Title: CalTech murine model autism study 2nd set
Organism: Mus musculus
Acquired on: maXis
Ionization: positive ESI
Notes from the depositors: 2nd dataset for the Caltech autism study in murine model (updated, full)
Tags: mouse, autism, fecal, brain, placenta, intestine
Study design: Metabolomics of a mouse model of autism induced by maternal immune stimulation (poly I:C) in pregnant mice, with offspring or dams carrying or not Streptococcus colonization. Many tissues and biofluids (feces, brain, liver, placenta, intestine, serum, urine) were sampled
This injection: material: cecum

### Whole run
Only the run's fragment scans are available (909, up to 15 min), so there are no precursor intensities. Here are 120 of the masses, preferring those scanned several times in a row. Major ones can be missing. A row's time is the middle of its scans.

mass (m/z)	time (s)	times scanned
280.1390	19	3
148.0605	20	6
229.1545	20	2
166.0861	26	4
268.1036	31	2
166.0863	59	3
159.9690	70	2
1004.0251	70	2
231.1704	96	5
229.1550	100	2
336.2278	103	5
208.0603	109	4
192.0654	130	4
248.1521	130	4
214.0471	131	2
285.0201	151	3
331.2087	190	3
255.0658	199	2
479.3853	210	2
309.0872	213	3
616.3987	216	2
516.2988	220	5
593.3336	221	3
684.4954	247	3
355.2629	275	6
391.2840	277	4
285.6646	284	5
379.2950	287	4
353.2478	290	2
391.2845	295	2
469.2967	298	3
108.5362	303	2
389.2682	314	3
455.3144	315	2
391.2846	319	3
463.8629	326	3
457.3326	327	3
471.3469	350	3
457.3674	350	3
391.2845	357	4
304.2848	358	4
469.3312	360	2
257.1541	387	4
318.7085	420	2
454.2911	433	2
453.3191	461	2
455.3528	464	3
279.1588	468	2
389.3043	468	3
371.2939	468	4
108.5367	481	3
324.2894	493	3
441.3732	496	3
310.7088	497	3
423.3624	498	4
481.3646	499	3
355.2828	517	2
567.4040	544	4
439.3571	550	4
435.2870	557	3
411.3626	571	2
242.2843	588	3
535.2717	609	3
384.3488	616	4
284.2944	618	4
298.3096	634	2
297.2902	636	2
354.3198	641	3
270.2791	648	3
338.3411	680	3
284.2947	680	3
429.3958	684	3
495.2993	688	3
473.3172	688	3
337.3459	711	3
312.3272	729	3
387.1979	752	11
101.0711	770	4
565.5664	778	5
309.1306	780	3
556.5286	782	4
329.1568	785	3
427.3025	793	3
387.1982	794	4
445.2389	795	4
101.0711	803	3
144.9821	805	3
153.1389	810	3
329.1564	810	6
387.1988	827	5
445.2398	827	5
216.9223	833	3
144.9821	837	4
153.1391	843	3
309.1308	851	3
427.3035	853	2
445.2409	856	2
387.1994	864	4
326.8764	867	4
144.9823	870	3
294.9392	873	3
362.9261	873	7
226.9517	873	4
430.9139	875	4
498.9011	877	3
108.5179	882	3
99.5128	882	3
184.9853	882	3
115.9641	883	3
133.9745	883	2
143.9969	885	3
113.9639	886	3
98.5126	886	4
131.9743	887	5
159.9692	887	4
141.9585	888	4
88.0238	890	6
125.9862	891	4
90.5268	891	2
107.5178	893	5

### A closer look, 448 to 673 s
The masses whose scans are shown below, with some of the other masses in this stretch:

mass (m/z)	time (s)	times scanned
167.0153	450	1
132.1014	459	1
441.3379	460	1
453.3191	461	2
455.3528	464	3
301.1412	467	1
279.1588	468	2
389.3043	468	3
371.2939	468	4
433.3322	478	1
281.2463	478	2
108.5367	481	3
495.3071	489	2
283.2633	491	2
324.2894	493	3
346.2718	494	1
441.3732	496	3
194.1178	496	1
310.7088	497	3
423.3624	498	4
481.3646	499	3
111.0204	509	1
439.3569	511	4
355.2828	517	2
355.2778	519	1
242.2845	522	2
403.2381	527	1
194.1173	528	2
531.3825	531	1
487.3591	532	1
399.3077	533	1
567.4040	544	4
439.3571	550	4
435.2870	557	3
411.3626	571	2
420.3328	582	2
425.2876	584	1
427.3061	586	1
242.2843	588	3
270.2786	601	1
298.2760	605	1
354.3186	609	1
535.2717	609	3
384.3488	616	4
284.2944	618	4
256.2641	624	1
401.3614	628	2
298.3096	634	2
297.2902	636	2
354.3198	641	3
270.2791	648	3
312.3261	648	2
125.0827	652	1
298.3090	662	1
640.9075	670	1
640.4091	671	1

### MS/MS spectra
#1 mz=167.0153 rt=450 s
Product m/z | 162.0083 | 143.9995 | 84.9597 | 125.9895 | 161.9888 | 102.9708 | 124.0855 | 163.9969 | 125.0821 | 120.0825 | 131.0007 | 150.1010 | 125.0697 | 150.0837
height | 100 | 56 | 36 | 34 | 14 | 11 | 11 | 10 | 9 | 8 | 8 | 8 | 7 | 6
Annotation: Probably not a sample metabolite as such: manganese adduct ion, MnC6H10NO+. Confidence 0.63.

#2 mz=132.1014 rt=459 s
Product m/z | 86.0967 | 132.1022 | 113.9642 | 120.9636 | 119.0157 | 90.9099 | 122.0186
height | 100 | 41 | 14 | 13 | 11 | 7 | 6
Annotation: Tentatively Leucine, CC(C)CC(N)C(=O)O or a related isomer (C6H13NO2, [M+H]+). Confidence 0.54. Class: Carboxylic acids and derivatives. A better scan would help confirm this.
Annotated peaks: 86.0967 C5H12N+ (loss of CH2O2); 132.1022 precursor

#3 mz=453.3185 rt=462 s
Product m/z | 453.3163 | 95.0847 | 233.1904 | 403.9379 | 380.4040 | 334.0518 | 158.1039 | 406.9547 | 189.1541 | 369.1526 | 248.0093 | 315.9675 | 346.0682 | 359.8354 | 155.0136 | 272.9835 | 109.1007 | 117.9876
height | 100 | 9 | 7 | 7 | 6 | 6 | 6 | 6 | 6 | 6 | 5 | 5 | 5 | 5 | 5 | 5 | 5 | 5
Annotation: Tentatively Sorbitan stearate, CCCCCCCCCCCCCCCCCC(=O)OCC(O)C1OCC(O)C1O or a related isomer (C24H46O6, [M+Na]+).

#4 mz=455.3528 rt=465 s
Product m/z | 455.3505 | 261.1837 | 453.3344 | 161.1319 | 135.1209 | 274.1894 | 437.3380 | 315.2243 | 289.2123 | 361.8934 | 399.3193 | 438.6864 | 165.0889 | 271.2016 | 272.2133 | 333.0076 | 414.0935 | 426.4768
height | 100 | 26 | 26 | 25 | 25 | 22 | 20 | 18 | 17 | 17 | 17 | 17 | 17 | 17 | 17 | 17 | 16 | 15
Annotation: The ion is C30H47O3+. Some main peaks are unassigned, so the spectrum may be mixed.

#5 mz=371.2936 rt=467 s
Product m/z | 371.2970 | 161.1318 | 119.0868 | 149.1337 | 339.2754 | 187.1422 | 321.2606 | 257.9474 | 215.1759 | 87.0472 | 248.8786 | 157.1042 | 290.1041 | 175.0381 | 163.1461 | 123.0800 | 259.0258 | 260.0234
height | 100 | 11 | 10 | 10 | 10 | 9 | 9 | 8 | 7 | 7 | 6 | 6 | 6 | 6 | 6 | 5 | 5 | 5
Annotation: Ion formula probably C25H39O2+.

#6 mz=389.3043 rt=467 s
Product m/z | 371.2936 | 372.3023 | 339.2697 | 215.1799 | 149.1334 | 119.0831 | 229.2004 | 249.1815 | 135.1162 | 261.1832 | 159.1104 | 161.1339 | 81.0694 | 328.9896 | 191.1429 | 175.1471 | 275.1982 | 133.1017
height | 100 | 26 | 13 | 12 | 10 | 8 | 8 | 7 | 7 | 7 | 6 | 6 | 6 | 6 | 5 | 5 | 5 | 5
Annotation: [M+H-H2O]+ of C25H42O4; probably Methyl Deoxycholate, COC(=O)CCC(C)C1CCC2C3CCC4CC(O)CCC4(C)C3CC(O)C12C or a near isomer. Confidence 0.72. Class: Steroids and steroid derivatives.
Annotated peaks: 81.0694 C6H9+; 133.1017 C10H13+; 135.1162 C10H15+; 149.1334 C11H17+; 161.1339 C12H17+; 175.1471 C13H19+; 191.1429 C13H19O+; 215.1799 C16H23+; 339.2697 C24H35O+; 371.2936 C25H39O2+ (loss of H2O); 372.3023 C25H40O2+•
Candidates, with the chance of each: 7% Methyl Deoxycholate, COC(=O)CCC(C)C1CCC2C3CCC4CC(O)CCC4(C)C3CC(O)C12C as [M+H-H2O]+; 7% COC(=O)CCC(C)C1CCC2C3CCC4C=CCCC4(C)C3CC(O)C12C as [M+H]+; 86% other

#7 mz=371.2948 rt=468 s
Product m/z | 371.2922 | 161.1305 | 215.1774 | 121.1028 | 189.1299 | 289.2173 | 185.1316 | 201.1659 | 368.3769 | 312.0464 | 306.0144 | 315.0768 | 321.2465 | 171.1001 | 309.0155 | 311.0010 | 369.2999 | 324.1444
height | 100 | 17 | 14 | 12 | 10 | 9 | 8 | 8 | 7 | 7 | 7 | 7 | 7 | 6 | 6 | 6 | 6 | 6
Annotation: Ion formula probably C25H39O2+.

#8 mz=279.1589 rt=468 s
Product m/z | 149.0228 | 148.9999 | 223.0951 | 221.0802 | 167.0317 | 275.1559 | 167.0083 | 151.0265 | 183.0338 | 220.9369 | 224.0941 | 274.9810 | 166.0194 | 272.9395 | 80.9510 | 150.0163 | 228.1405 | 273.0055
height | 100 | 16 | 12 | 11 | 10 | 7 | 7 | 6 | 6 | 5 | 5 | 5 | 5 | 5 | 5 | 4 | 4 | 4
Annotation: C16H23O4+; most likely C16H22O4 as [M+H]+. No structure assigned. Confidence 0.87. Class: Benzene and substituted derivatives.
Annotated peaks: 149.0228 C8H5O3+; 221.0802 C12H13O4+ (loss of C4H10); 223.0951 C12H15O4+ (loss of C4H8)

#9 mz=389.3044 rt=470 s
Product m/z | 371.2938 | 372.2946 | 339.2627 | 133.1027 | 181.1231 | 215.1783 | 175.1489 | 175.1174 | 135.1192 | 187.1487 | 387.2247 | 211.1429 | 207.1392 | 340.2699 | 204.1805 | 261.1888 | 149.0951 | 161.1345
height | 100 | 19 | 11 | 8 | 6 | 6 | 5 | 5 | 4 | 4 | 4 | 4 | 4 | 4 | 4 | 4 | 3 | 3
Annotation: C25H41O3+; most likely C25H40O3 as [M+H]+. No structure assigned. Confidence 0.86. Class: Steroids and steroid derivatives.
Annotated peaks: 175.1489 C13H19+; 181.1231 C11H17O2+; 187.1487 C14H19+; 215.1783 C16H23+; 371.2938 C25H39O2+ (loss of H2O)

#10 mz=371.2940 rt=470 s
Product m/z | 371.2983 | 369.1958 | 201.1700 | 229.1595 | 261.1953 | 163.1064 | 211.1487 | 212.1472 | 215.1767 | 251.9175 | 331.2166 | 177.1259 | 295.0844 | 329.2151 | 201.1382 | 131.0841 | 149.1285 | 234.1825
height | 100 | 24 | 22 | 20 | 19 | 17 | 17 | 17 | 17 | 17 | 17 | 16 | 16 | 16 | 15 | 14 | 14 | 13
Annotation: Ion formula probably C25H39O2+. A better scan would help confirm this. Some main peaks are unassigned, so the spectrum may be mixed.

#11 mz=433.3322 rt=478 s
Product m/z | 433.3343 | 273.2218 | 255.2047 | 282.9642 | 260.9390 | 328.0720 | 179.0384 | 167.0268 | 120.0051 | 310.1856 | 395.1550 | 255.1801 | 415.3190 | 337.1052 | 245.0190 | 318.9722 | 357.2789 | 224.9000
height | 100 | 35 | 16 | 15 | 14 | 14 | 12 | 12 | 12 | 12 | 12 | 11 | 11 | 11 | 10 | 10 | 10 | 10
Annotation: The ion is C27H45O4+. Some main peaks are unassigned, so the spectrum may be mixed.

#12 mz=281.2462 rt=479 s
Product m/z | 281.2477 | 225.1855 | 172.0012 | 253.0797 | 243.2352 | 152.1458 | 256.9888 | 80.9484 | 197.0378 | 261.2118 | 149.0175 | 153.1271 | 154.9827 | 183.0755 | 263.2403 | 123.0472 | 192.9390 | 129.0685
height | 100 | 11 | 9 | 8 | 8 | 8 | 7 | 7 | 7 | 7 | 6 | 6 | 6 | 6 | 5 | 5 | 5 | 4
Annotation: Ion formula probably C18H33O2+. A better scan would help confirm this.

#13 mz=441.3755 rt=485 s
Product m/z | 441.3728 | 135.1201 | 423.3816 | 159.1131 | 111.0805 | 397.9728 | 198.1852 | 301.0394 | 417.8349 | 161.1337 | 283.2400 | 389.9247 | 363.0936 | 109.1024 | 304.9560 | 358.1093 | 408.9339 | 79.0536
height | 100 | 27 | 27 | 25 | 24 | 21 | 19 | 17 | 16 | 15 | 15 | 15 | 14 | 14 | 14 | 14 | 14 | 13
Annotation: Ion formula probably C30H49O2+. A better scan would help confirm this. Some main peaks are unassigned, so the spectrum may be mixed.

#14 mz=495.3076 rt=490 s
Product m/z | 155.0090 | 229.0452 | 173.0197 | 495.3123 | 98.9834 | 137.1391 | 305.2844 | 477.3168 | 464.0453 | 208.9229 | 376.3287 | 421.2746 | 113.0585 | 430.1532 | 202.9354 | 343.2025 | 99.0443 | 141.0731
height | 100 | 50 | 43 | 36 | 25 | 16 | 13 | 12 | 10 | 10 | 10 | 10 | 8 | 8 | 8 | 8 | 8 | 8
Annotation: The ion is C24H48O8P+. A better scan would help confirm this.

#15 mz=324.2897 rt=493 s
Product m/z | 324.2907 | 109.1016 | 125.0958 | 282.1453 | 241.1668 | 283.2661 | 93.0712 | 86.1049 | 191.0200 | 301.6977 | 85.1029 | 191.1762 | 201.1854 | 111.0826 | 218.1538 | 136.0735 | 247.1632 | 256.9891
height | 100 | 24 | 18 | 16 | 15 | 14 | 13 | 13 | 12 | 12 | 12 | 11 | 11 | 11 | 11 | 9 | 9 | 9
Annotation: Ion formula probably C20H38NO2+.

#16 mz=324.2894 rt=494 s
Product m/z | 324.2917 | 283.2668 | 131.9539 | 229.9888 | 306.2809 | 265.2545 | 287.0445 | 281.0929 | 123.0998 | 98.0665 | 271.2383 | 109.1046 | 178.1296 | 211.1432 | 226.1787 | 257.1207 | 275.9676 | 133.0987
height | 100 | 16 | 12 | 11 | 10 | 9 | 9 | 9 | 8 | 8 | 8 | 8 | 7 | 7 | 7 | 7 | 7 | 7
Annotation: Ion formula probably C20H38NO2+.

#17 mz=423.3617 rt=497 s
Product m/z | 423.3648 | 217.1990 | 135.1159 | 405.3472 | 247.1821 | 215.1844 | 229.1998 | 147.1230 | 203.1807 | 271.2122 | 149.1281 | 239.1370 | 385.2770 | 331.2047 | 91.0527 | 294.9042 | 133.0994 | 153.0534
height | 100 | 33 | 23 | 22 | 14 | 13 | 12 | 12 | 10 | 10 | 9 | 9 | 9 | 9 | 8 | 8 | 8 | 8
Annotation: Ion formula probably C30H47O+.

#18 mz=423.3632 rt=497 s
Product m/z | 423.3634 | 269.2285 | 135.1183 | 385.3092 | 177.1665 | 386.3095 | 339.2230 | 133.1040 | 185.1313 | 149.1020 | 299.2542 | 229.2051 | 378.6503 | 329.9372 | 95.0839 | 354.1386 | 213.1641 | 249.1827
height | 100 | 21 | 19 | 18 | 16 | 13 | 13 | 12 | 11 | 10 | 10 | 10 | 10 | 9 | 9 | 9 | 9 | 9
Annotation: Ion formula probably C30H47O+.

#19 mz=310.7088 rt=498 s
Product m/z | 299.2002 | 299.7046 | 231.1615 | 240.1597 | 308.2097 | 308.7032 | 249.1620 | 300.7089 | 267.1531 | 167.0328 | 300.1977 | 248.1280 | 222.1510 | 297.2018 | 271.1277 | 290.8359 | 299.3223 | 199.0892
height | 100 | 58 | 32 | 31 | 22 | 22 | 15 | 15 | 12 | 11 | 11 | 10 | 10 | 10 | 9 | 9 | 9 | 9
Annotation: Unknown.

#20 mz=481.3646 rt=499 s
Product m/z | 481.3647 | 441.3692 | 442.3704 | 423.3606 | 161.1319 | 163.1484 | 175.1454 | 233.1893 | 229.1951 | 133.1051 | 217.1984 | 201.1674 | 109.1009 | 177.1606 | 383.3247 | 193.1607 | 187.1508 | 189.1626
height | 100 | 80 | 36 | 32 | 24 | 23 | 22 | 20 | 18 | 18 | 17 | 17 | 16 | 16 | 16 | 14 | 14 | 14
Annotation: Small ions: 163.1484 C12H19+.

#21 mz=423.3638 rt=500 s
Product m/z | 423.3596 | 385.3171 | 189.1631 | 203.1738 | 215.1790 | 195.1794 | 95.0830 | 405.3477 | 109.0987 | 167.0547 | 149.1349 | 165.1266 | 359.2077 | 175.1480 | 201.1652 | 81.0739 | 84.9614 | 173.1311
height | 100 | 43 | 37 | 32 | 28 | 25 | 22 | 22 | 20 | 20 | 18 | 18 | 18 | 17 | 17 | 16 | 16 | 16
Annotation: Ion formula probably C30H47O+. Some main peaks are unassigned, so the spectrum may be mixed.

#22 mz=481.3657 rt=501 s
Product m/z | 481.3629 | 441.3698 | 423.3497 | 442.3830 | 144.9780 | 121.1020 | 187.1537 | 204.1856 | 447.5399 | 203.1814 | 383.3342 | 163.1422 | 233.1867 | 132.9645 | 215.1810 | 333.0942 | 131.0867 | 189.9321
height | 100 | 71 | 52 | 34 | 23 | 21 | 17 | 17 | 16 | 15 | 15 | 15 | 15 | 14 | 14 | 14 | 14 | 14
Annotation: The ion is C30H50NaO3+. A better scan would help confirm this.

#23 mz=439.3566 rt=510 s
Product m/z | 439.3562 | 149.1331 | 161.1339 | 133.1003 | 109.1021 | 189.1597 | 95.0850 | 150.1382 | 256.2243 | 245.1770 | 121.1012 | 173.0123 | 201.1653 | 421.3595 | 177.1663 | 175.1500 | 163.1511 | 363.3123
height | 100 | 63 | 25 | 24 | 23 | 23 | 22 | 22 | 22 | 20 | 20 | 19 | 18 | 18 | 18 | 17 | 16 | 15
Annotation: The ion is C30H47O2+. Some main peaks are unassigned, so the spectrum may be mixed.

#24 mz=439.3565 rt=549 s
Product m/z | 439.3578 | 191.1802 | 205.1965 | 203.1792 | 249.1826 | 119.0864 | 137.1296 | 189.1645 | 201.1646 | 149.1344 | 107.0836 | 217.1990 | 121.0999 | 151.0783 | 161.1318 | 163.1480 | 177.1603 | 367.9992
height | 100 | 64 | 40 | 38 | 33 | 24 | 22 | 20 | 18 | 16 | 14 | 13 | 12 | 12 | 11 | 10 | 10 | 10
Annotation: The ion is C30H47O2+.

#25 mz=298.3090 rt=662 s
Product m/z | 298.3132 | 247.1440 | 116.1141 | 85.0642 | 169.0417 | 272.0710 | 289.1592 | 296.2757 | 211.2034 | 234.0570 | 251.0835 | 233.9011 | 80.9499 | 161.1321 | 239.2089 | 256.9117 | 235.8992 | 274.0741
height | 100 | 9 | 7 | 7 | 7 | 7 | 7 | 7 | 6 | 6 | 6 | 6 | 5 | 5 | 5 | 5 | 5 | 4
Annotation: Ion formula probably C19H40NO+. A better scan would help confirm this.

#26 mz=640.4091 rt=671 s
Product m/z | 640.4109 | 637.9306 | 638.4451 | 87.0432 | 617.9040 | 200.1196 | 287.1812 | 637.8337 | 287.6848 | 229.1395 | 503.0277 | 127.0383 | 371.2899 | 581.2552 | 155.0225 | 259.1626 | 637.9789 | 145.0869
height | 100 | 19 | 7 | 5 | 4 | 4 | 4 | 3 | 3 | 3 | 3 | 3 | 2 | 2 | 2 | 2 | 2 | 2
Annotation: Small ions: 145.0869 C7H13O3+, 87.0432 C4H7O2+.

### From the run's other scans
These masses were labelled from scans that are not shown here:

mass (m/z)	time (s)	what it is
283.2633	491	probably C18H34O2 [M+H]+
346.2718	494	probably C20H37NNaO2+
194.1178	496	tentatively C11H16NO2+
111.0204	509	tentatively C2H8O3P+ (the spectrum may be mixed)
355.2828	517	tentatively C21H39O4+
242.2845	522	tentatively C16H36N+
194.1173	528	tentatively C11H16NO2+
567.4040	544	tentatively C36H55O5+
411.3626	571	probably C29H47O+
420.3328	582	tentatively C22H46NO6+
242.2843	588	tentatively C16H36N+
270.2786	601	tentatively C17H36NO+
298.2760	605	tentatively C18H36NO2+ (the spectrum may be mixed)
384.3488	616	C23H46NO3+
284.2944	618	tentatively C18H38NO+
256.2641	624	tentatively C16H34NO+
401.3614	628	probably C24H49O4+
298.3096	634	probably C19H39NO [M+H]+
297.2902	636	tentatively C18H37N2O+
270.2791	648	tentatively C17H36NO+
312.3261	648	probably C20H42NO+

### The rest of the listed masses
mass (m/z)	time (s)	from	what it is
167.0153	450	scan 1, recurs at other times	probably a manganese adduct ion (perhaps background, or a peak's tail)
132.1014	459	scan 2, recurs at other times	tentatively Leucine or an isomer, C6H13NO2 [M+H]+ (perhaps background, or a peak's tail)
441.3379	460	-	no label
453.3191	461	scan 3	tentatively Sorbitan stearate or an isomer, C24H46O6 [M+Na]+, usually a lab contaminant
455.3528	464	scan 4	probably C30H47O3+ (the spectrum may be mixed)
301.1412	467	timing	probably [M+Na]+ of the molecule that gives 279.1588 (C16H22O4)
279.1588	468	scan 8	probably C16H22O4 [M+H]+
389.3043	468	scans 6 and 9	likely Methyl Deoxycholate or an isomer, C25H42O4 [M+H-H2O]+
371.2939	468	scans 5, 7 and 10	tentatively C25H39O2+
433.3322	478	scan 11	probably C27H45O4+ (the spectrum may be mixed)
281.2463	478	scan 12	tentatively C18H33O2+
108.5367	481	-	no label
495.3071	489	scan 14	probably C24H48O8P+
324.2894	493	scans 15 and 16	tentatively C20H38NO2+
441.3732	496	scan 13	tentatively C30H49O2+ (the spectrum may be mixed)
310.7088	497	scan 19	no label
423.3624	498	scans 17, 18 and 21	tentatively C30H47O+
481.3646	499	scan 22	probably C30H50NaO3+
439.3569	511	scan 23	probably C30H47O2+ (the spectrum may be mixed)
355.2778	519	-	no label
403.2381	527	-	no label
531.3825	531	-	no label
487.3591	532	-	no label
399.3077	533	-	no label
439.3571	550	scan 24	probably C30H47O2+
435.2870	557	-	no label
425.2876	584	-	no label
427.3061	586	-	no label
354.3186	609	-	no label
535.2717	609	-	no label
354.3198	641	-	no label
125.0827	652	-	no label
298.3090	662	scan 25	tentatively C19H40NO+
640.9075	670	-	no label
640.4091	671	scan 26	no label

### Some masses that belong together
- At 468 s, 2 masses probably come from one molecule, C16H22O4: 279.1588 [M+H]+ and 301.1412 [M+Na]+.